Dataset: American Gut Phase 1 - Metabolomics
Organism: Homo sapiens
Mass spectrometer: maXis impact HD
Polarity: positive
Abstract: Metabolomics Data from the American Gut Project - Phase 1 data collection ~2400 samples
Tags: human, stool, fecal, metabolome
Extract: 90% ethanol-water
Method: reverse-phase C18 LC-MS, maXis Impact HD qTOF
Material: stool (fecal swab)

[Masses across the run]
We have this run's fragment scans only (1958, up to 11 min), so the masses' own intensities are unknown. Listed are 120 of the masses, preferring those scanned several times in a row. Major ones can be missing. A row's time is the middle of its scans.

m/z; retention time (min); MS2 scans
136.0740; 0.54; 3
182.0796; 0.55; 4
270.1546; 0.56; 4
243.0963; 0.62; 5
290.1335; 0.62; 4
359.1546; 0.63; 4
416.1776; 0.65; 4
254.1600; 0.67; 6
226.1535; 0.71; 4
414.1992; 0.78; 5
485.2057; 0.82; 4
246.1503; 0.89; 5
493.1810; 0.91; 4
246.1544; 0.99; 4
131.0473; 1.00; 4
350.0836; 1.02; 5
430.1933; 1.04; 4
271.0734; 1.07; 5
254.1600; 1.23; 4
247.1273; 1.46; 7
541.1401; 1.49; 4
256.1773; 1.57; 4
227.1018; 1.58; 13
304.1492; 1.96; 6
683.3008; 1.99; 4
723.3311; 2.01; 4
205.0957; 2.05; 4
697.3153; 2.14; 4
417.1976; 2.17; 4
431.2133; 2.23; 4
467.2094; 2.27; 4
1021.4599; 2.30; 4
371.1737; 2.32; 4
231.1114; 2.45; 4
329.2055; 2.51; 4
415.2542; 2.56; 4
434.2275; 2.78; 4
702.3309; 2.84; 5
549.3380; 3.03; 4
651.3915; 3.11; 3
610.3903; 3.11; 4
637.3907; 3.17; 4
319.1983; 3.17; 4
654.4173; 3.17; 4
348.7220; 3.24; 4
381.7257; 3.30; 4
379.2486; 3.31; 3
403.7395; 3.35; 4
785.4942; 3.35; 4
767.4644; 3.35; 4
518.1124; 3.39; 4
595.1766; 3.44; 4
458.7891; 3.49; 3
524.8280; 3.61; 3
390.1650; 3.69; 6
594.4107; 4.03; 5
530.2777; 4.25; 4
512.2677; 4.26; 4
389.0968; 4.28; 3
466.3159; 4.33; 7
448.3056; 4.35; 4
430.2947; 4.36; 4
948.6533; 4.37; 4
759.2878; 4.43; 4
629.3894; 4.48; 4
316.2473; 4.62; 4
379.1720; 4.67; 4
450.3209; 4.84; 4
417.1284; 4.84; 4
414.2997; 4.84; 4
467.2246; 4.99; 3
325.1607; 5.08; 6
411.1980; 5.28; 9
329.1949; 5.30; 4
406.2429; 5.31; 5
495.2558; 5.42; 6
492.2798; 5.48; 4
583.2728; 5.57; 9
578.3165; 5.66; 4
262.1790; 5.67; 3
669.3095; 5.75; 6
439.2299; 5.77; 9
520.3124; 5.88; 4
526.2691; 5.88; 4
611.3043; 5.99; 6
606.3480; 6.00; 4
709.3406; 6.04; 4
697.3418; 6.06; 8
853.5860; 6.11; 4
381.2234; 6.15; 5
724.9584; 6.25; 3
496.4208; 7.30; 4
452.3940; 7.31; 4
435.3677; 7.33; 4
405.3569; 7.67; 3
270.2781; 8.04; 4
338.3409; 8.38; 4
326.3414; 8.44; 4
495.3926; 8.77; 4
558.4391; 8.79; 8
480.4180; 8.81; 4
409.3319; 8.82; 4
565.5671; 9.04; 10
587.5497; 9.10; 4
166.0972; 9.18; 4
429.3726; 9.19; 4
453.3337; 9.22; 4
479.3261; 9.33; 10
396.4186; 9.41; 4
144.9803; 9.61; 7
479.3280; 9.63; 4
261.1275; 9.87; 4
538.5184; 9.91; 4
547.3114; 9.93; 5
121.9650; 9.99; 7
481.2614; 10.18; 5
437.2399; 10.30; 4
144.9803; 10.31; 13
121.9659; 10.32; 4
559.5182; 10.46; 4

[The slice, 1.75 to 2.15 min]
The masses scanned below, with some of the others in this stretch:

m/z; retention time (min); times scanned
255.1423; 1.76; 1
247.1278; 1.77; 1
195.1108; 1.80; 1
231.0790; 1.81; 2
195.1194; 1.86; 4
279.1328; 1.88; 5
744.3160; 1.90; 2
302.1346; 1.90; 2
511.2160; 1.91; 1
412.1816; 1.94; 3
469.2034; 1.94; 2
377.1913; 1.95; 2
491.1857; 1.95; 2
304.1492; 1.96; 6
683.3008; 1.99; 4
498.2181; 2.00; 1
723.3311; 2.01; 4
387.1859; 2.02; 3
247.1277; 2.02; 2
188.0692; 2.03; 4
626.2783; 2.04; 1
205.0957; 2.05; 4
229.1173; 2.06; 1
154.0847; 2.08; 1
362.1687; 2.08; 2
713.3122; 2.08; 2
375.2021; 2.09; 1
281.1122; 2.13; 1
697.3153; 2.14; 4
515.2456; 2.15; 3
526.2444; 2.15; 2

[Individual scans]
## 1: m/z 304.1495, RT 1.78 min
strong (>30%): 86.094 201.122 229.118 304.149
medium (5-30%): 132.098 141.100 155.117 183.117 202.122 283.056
Ion formula probably C12H22N3O6+. (p = 0.51).
Possible structures for C12H21N3O6 [M+H]+ (probability):
  Asp-Leu-Gly, CC(C)CC(NC(=O)C(N)CC(=O)O)C(=O)NCC(=O)O: 0.10
  Asp-Ile-Gly, CCC(C)C(NC(=O)C(N)CC(=O)O)C(=O)NCC(=O)O: 0.05
  other: 0.85
Assigned peaks:
  141.100: C7H13N2O+
  155.117: C8H15N2O+
  201.122: C9H17N2O3+
  229.118: C10H17N2O4+ (C2H5NO2 lost)
  304.149: C12H22N3O6+ precursor

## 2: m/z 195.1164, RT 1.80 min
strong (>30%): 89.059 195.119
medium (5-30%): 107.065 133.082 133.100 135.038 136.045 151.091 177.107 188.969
Low-mass fragments fit 89.059 C4H9O2+. Often a marker: 89.059 (polyethylene glycol unit); isomers are possible. Ranked ion formulas (unconfirmed): C7H19N2O2S+, score 0.35. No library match.

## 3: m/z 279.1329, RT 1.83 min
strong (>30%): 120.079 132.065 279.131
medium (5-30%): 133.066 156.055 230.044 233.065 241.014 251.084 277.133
[M+H]+ of C14H18N2O4; probably NC(Cc1ccccc1)C(=O)N1CC(O)CC1C(=O)O or a near isomer. (p = 0.71).
Assigned peaks:
  120.079: C8H10N+
  132.065: C5H10NO3+
  279.131: C14H19N2O4+ precursor

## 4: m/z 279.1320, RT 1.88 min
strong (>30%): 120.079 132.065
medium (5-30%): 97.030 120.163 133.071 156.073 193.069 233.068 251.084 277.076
Low-mass fragments fit 97.030 C5H5O2+. Ranked ion formulas (unconfirmed): C14H19N2O4+, score 0.11. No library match.

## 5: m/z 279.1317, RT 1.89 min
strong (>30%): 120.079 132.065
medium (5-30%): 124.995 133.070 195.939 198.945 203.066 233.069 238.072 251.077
[M+H]+ of C14H18N2O4; probably NC(Cc1ccccc1)C(=O)N1CC(O)CC1C(=O)O or a near isomer. (p = 0.71).
Assigned peaks:
  120.079: C8H10N+
  132.065: C5H10NO3+

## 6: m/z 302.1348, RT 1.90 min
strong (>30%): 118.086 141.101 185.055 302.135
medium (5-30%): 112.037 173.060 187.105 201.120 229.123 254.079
Low-mass fragments fit 118.086 C5H12NO2+. Ranked ion formulas (unconfirmed): C12H20N3O6+, score 0.15. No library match.

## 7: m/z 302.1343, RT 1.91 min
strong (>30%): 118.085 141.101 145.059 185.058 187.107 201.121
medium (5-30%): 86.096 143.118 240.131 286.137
Ion formula probably C12H20N3O6+. (p = 0.59).
Assigned peaks:
  86.096: C5H12N+
  118.085: C5H12NO2+
  141.101: C7H13N2O+
  143.118: C7H15N2O+
  145.059: C5H9N2O3+
  187.107: C8H15N2O3+
  201.121: C9H17N2O3+
  240.131: C11H18N3O3+ (CH2O3 lost)

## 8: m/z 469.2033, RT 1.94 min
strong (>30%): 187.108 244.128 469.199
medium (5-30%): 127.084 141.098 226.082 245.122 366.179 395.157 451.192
Mass differences fit H2O to 451.192. Formula: undetermined. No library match.

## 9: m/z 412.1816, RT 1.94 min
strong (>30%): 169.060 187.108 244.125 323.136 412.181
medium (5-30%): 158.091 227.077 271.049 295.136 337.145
Mass differences fit C2H5NO2 to 337.145. Formula: undetermined. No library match.

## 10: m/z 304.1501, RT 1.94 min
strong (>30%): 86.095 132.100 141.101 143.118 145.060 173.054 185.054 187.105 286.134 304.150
Likely formula C12H21N3O6 ([M+H]+, ion C12H22N3O6+). (p = 0.80).
Possible structures for C12H21N3O6 [M+H]+ (probability):
  Asp-Gly-Ile, CCC(C)C(NC(=O)CNC(=O)C(N)CC(=O)O)C(=O)O: 0.19
  Gly-Asp-Ile, CCC(C)C(NC(=O)C(CC(=O)O)NC(=O)CN)C(=O)O: 0.14
  Asp-Gly-Leu, CC(C)CC(NC(=O)CNC(=O)C(N)CC(=O)O)C(=O)O: 0.11
  Gly-Asp-Leu, CC(C)CC(NC(=O)C(CC(=O)O)NC(=O)CN)C(=O)O: 0.07
  other: 0.49
Assigned peaks:
  86.095: C5H12N+
  132.100: C6H14NO2+
  141.101: C7H13N2O+
  143.118: C7H15N2O+
  145.060: C5H9N2O3+
  173.054: C6H9N2O4+
  185.054: C7H9N2O4+
  187.105: C8H15N2O3+
  304.150: C12H22N3O6+ precursor

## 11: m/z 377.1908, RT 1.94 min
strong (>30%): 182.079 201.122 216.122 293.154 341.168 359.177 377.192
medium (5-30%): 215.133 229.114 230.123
Ion formula probably C16H29N2O8+. This spectrum alone may not be enough to confirm it. (p = 0.63).
Assigned peaks:
  182.079: C9H12NO3+
  201.122: C9H17N2O3+
  216.122: C10H18NO4+
  229.114: C10H17N2O4+
  341.168: C16H25N2O6+ (2 H2O lost)
  359.177: C16H27N2O7+ (H2O lost)
  377.192: C16H29N2O8+ precursor

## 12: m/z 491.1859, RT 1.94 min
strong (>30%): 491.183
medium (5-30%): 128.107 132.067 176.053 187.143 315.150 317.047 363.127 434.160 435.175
Mass differences fit C6H8O6 to 315.150. Ranked ion formulas (unconfirmed): C20H31N2O12+, score 0.11. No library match.

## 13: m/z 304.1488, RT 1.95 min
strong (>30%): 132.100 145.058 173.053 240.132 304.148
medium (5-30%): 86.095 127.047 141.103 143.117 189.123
Likely formula C12H21N3O6 ([M+H]+, ion C12H22N3O6+). A better scan would help confirm this. (p = 0.74).
Possible structures for C12H21N3O6 [M+H]+ (probability):
  Asp-Gly-Ile, CCC(C)C(NC(=O)CNC(=O)C(N)CC(=O)O)C(=O)O: 0.14
  Gly-Asp-Ile, CCC(C)C(NC(=O)C(CC(=O)O)NC(=O)CN)C(=O)O: 0.10
  Asp-Gly-Leu, CC(C)CC(NC(=O)CNC(=O)C(N)CC(=O)O)C(=O)O: 0.08
  Gly-Asp-Leu, CC(C)CC(NC(=O)C(CC(=O)O)NC(=O)CN)C(=O)O: 0.05
  other: 0.63
Assigned peaks:
  86.095: C5H12N+
  127.047: C5H7N2O2+
  132.100: C6H14NO2+
  143.117: C7H15N2O+
  145.058: C5H9N2O3+
  173.053: C6H9N2O4+
  189.123: C8H17N2O3+
  240.132: C11H18N3O3+ (CH2O2 + H2O lost)
  304.148: C12H22N3O6+ precursor

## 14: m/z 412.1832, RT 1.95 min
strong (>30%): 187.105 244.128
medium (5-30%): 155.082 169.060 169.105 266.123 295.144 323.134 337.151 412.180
Mass differences fit C2H5NO2 to 337.151, C6H10O4 to 266.123. Formula: undetermined. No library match.

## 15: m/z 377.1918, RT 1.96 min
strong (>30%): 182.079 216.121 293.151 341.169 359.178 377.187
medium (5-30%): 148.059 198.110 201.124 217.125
Ion formula probably C16H29N2O8+. This spectrum alone may not be enough to confirm it. (p = 0.60).
Assigned peaks:
  148.059: C5H10NO4+
  182.079: C9H12NO3+
  198.110: C10H16NO3+
  216.121: C10H18NO4+
  341.169: C16H25N2O6+ (2 H2O lost)
  359.178: C16H27N2O7+ (H2O lost)
  377.187: C16H29N2O8+ precursor

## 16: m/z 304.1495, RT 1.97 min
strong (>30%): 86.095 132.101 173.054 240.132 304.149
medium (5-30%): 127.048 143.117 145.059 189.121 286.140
Likely formula C12H21N3O6 ([M+H]+, ion C12H22N3O6+). (p = 0.95).
Possible structures for C12H21N3O6 [M+H]+ (probability):
  Asp-Gly-Leu, CC(C)CC(NC(=O)CNC(=O)C(N)CC(=O)O)C(=O)O: 0.16
  Asp-Gly-Ile, CCC(C)C(NC(=O)CNC(=O)C(N)CC(=O)O)C(=O)O: 0.09
  other: 0.75
Assigned peaks:
  86.095: C5H12N+
  127.048: C5H7N2O2+
  132.101: C6H14NO2+
  143.117: C7H15N2O+
  145.059: C5H9N2O3+
  173.054: C6H9N2O4+
  189.121: C8H17N2O3+
  240.132: C11H18N3O3+ (CH2O2 + H2O lost)
  286.140: C12H20N3O5+ (H2O lost)
  304.149: C12H22N3O6+ precursor

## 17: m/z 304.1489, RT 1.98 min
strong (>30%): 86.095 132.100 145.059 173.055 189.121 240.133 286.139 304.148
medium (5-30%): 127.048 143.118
Likely formula C12H21N3O6 ([M+H]+, ion C12H22N3O6+). (p = 0.97).
Possible structures for C12H21N3O6 [M+H]+ (probability):
  Asp-Gly-Leu, CC(C)CC(NC(=O)CNC(=O)C(N)CC(=O)O)C(=O)O: 0.16
  Asp-Gly-Ile, CCC(C)C(NC(=O)CNC(=O)C(N)CC(=O)O)C(=O)O: 0.09
  other: 0.75
Assigned peaks:
  86.095: C5H12N+
  127.048: C5H7N2O2+
  132.100: C6H14NO2+
  143.118: C7H15N2O+
  145.059: C5H9N2O3+
  173.055: C6H9N2O4+
  189.121: C8H17N2O3+
  240.133: C11H18N3O3+ (CH2O2 + H2O lost)
  286.139: C12H20N3O5+ (H2O lost)
  304.148: C12H22N3O6+ precursor

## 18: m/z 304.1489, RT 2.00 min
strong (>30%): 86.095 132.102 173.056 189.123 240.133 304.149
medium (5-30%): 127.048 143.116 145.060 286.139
Likely formula C12H21N3O6 ([M+H]+, ion C12H22N3O6+). (p = 0.97). Likely class: Polypeptides.
Possible structures for C12H21N3O6 [M+H]+ (probability):
  Asp-Gly-Leu, CC(C)CC(NC(=O)CNC(=O)C(N)CC(=O)O)C(=O)O: 0.16
  Asp-Gly-Ile, CCC(C)C(NC(=O)CNC(=O)C(N)CC(=O)O)C(=O)O: 0.09
  other: 0.75
Assigned peaks:
  86.095: C5H12N+
  127.048: C5H7N2O2+
  132.102: C6H14NO2+
  143.116: C7H15N2O+
  145.060: C5H9N2O3+
  173.056: C6H9N2O4+
  189.123: C8H17N2O3+
  240.133: C11H18N3O3+ (CH2O2 + H2O lost)
  286.139: C12H20N3O5+ (H2O lost)
  304.149: C12H22N3O6+ precursor

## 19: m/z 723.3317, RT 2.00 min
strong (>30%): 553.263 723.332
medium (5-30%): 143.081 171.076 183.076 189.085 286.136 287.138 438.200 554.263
Ion formula probably C31H47N8O12+. (p = 0.61).
Possible structures for C31H46N8O12 [M+H]+ (probability):
  O=C(O)CNC(=O)C1CC(O)CN1C(=O)C1CCCN1C(=O)CNC(=O)C1CC(O)CN1C(=O)C1CCCN1C(=O)CNC(=O)C1CC(O)CN1 (in silico): 0.11
  other: 0.89
Assigned peaks:
  143.081: C6H11N2O2+
  171.076: C7H11N2O3+
  183.076: C8H11N2O3+
  723.332: C31H47N8O12+ precursor

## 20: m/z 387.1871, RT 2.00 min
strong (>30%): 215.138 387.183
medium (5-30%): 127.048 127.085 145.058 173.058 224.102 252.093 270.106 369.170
Ranked ion formulas (unconfirmed): C16H27N4O7+, score 0.12. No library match.

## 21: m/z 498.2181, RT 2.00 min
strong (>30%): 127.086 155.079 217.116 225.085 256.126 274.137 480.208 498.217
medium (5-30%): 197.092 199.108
Mass differences fit H2O to 480.208. Formula: undetermined. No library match.

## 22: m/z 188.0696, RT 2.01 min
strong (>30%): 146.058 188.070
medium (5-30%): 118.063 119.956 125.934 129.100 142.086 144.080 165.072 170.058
Composition C11H10NO2+; not identified further.

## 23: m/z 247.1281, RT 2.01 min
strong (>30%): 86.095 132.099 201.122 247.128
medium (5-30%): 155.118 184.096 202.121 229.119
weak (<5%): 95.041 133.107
Likely formula C10H18N2O5 ([M+H]+, ion C10H19N2O5+). (p = 0.91).
Possible structures for C10H18N2O5 [M+H]+ (probability):
  beta-Aspartylleucine, CC(C)CC(NC(=O)CC(N)C(=O)O)C(=O)O: 0.17
  beta-Asp-Ile, CCC(C)C(NC(=O)CC(N)C(=O)O)C(=O)O: 0.11
  Asp-Ile, CCC(C)C(NC(=O)C(N)CC(=O)O)C(=O)O: 0.06
  aspartylleucine, CC(C)CC(NC(=O)C(N)CC(=O)O)C(=O)O: 0.04
  other: 0.62
Assigned peaks:
  86.095: C5H12N+
  155.118: C8H15N2O+ (C2H4O4 lost)
  184.096: C9H14NO3+ (CH5NO2 lost)
  201.122: C9H17N2O3+ (CH2O2 lost)
  229.119: C10H17N2O4+ (H2O lost)
  247.128: C10H19N2O5+ precursor

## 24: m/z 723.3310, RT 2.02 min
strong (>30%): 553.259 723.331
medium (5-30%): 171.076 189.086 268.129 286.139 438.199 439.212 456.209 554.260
Ion formula probably C31H47N8O12+. (p = 0.61).
Possible structures for C31H46N8O12 [M+H]+ (probability):
  O=C(O)CNC(=O)C1CC(O)CN1C(=O)C1CCCN1C(=O)CNC(=O)C1CC(O)CN1C(=O)C1CCCN1C(=O)CNC(=O)C1CC(O)CN1 (in silico): 0.11
  other: 0.89
Assigned peaks:
  171.076: C7H11N2O3+
  723.331: C31H47N8O12+ precursor

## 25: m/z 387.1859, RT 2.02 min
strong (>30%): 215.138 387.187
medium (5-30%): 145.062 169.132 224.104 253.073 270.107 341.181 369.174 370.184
Mass differences fit H2O to 369.174, CH2O2 to 341.181. Ranked ion formulas (unconfirmed): C16H27N4O7+, score 0.35. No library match.

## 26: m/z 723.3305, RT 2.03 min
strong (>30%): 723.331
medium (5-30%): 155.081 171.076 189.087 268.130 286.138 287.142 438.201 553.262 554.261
Ion formula probably C31H47N8O12+. (p = 0.61).
Possible structures for C31H46N8O12 [M+H]+ (probability):
  O=C(O)CNC(=O)C1CC(O)CN1C(=O)C1CCCN1C(=O)CNC(=O)C1CC(O)CN1C(=O)C1CCCN1C(=O)CNC(=O)C1CC(O)CN1 (in silico): 0.11
  other: 0.89
Assigned peaks:
  155.081: C7H11N2O2+
  171.076: C7H11N2O3+
  723.331: C31H47N8O12+ precursor

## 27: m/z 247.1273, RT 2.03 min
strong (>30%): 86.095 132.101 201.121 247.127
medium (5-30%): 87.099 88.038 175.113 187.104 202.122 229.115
Ion formula probably C10H19N2O5+. Another ion of the same compound would help confirm this. (p = 0.72).
Assigned peaks:
  86.095: C5H12N+
  88.038: C3H6NO2+
  132.101: C6H14NO2+
  187.104: C8H15N2O3+ (C2H4O2 lost)
  201.121: C9H17N2O3+ (CH2O2 lost)
  229.115: C10H17N2O4+ (H2O lost)
  247.127: C10H19N2O5+ precursor

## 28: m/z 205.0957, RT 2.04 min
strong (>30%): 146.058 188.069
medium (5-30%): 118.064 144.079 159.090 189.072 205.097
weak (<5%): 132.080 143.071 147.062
Putatively Tryptophan (C11H12N2O2, [M+H]+): [nH]1cc(CC(N)C(=O)O)c2ccccc12 Alternative with the same formula: O=C(O)CNCc1c[nH]c2ccccc12.
Assigned peaks:
  118.064: C8H8N+ (C3H5NO2 lost)
  132.080: C9H10N+ (C2H3NO2 lost)
  144.079: C10H10N+ (CH3NO2 lost)
  146.058: C9H8NO+ (C2H5NO lost)
  159.090: C10H11N2+ (CH2O2 lost)
  188.069: C11H10NO2+ (NH3 lost)
  205.097: C11H13N2O2+ precursor

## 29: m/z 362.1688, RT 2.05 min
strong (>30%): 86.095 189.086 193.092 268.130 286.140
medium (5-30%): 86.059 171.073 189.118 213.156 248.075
Low-mass fragments fit 86.095 C5H12N+, 86.059 C4H8NO+. Often a marker: 86.095 (leucine or isoleucine immonium); isomers are possible. Formula: undetermined. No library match.

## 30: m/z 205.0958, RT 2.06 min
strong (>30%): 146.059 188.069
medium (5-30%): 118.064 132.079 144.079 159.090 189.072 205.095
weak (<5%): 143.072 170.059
Neutral formula C11H12N2O2 ([M+H]+); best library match Tryptophan, SMILES NC(Cc1c[nH]c2ccccc12)C(=O)O. The isomer O=C(O)CNCc1c[nH]c2ccccc12 fits about as well.
Assigned peaks:
  118.064: C8H8N+ (C3H5NO2 lost)
  132.079: C9H10N+ (C2H3NO2 lost)
  144.079: C10H10N+ (CH3NO2 lost)
  146.059: C9H8NO+ (C2H5NO lost)
  159.090: C10H11N2+ (CH2O2 lost)
  170.059: C11H8NO+ (H2O + NH3 lost)
  188.069: C11H10NO2+ (NH3 lost)
  205.095: C11H13N2O2+ precursor

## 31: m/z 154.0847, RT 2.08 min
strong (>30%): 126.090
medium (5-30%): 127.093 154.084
Ion formula probably C8H12NO2+. A better scan would help confirm this. (p = 0.90).
Assigned peaks:
  126.090: C7H12NO+ (CO lost)
  154.084: C8H12NO2+ precursor

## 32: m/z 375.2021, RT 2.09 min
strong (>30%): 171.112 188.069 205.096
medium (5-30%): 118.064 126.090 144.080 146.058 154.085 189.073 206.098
Ranked ion formulas (unconfirmed): C19H27N4O4+, score 0.14. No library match.

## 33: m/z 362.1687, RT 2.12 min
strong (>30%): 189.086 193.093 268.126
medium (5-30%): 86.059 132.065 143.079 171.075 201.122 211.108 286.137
Low-mass fragments fit 86.059 C4H8NO+. Ranked ion formulas (unconfirmed): C18H24N3O5+, score 0.08. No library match.

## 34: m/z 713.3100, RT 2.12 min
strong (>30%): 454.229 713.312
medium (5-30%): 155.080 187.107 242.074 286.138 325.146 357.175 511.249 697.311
Formula: undetermined. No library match.

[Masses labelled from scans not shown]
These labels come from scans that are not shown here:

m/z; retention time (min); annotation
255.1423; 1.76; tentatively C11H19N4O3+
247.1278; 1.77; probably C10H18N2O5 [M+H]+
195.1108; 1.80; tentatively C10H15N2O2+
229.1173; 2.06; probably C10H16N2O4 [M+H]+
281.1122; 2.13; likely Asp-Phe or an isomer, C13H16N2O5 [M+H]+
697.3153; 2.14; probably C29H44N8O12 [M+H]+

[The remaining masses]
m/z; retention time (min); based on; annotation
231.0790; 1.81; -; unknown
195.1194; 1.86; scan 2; unknown
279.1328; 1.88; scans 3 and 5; likely NC(Cc1ccccc1)C(=O)N1CC(O)CC1C(=O)O or an isomer, C14H18N2O4 [M+H]+
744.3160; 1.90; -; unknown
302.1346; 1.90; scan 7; tentatively C12H20N3O6+
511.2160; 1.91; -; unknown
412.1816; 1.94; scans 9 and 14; unknown
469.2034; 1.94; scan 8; unknown
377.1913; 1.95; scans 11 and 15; tentatively C16H29N2O8+
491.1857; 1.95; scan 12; unknown
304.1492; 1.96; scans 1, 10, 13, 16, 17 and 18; probably C12H21N3O6 [M+H]+
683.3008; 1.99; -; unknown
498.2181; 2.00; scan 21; unknown
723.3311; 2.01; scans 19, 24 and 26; tentatively C31H47N8O12+
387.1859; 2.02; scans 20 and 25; unknown
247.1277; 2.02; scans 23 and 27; probably C10H18N2O5 [M+H]+
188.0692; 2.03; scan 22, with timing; probably [M+H-NH3]+ of the molecule that gives 205.0957 (putatively Tryptophan or an isomer)
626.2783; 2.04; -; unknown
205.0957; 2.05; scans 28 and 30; putatively Tryptophan or an isomer, C11H12N2O2 [M+H]+
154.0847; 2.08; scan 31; tentatively C8H12NO2+
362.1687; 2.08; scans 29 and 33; unknown
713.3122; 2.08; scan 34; unknown
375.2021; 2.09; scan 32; unknown
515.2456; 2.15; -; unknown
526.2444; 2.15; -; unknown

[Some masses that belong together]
- At 2.05 min, 2 masses probably come from one molecule, putatively Tryptophan or an isomer (C11H12N2O2): 205.0957 [M+H]+ and 188.0692 [M+H-NH3]+.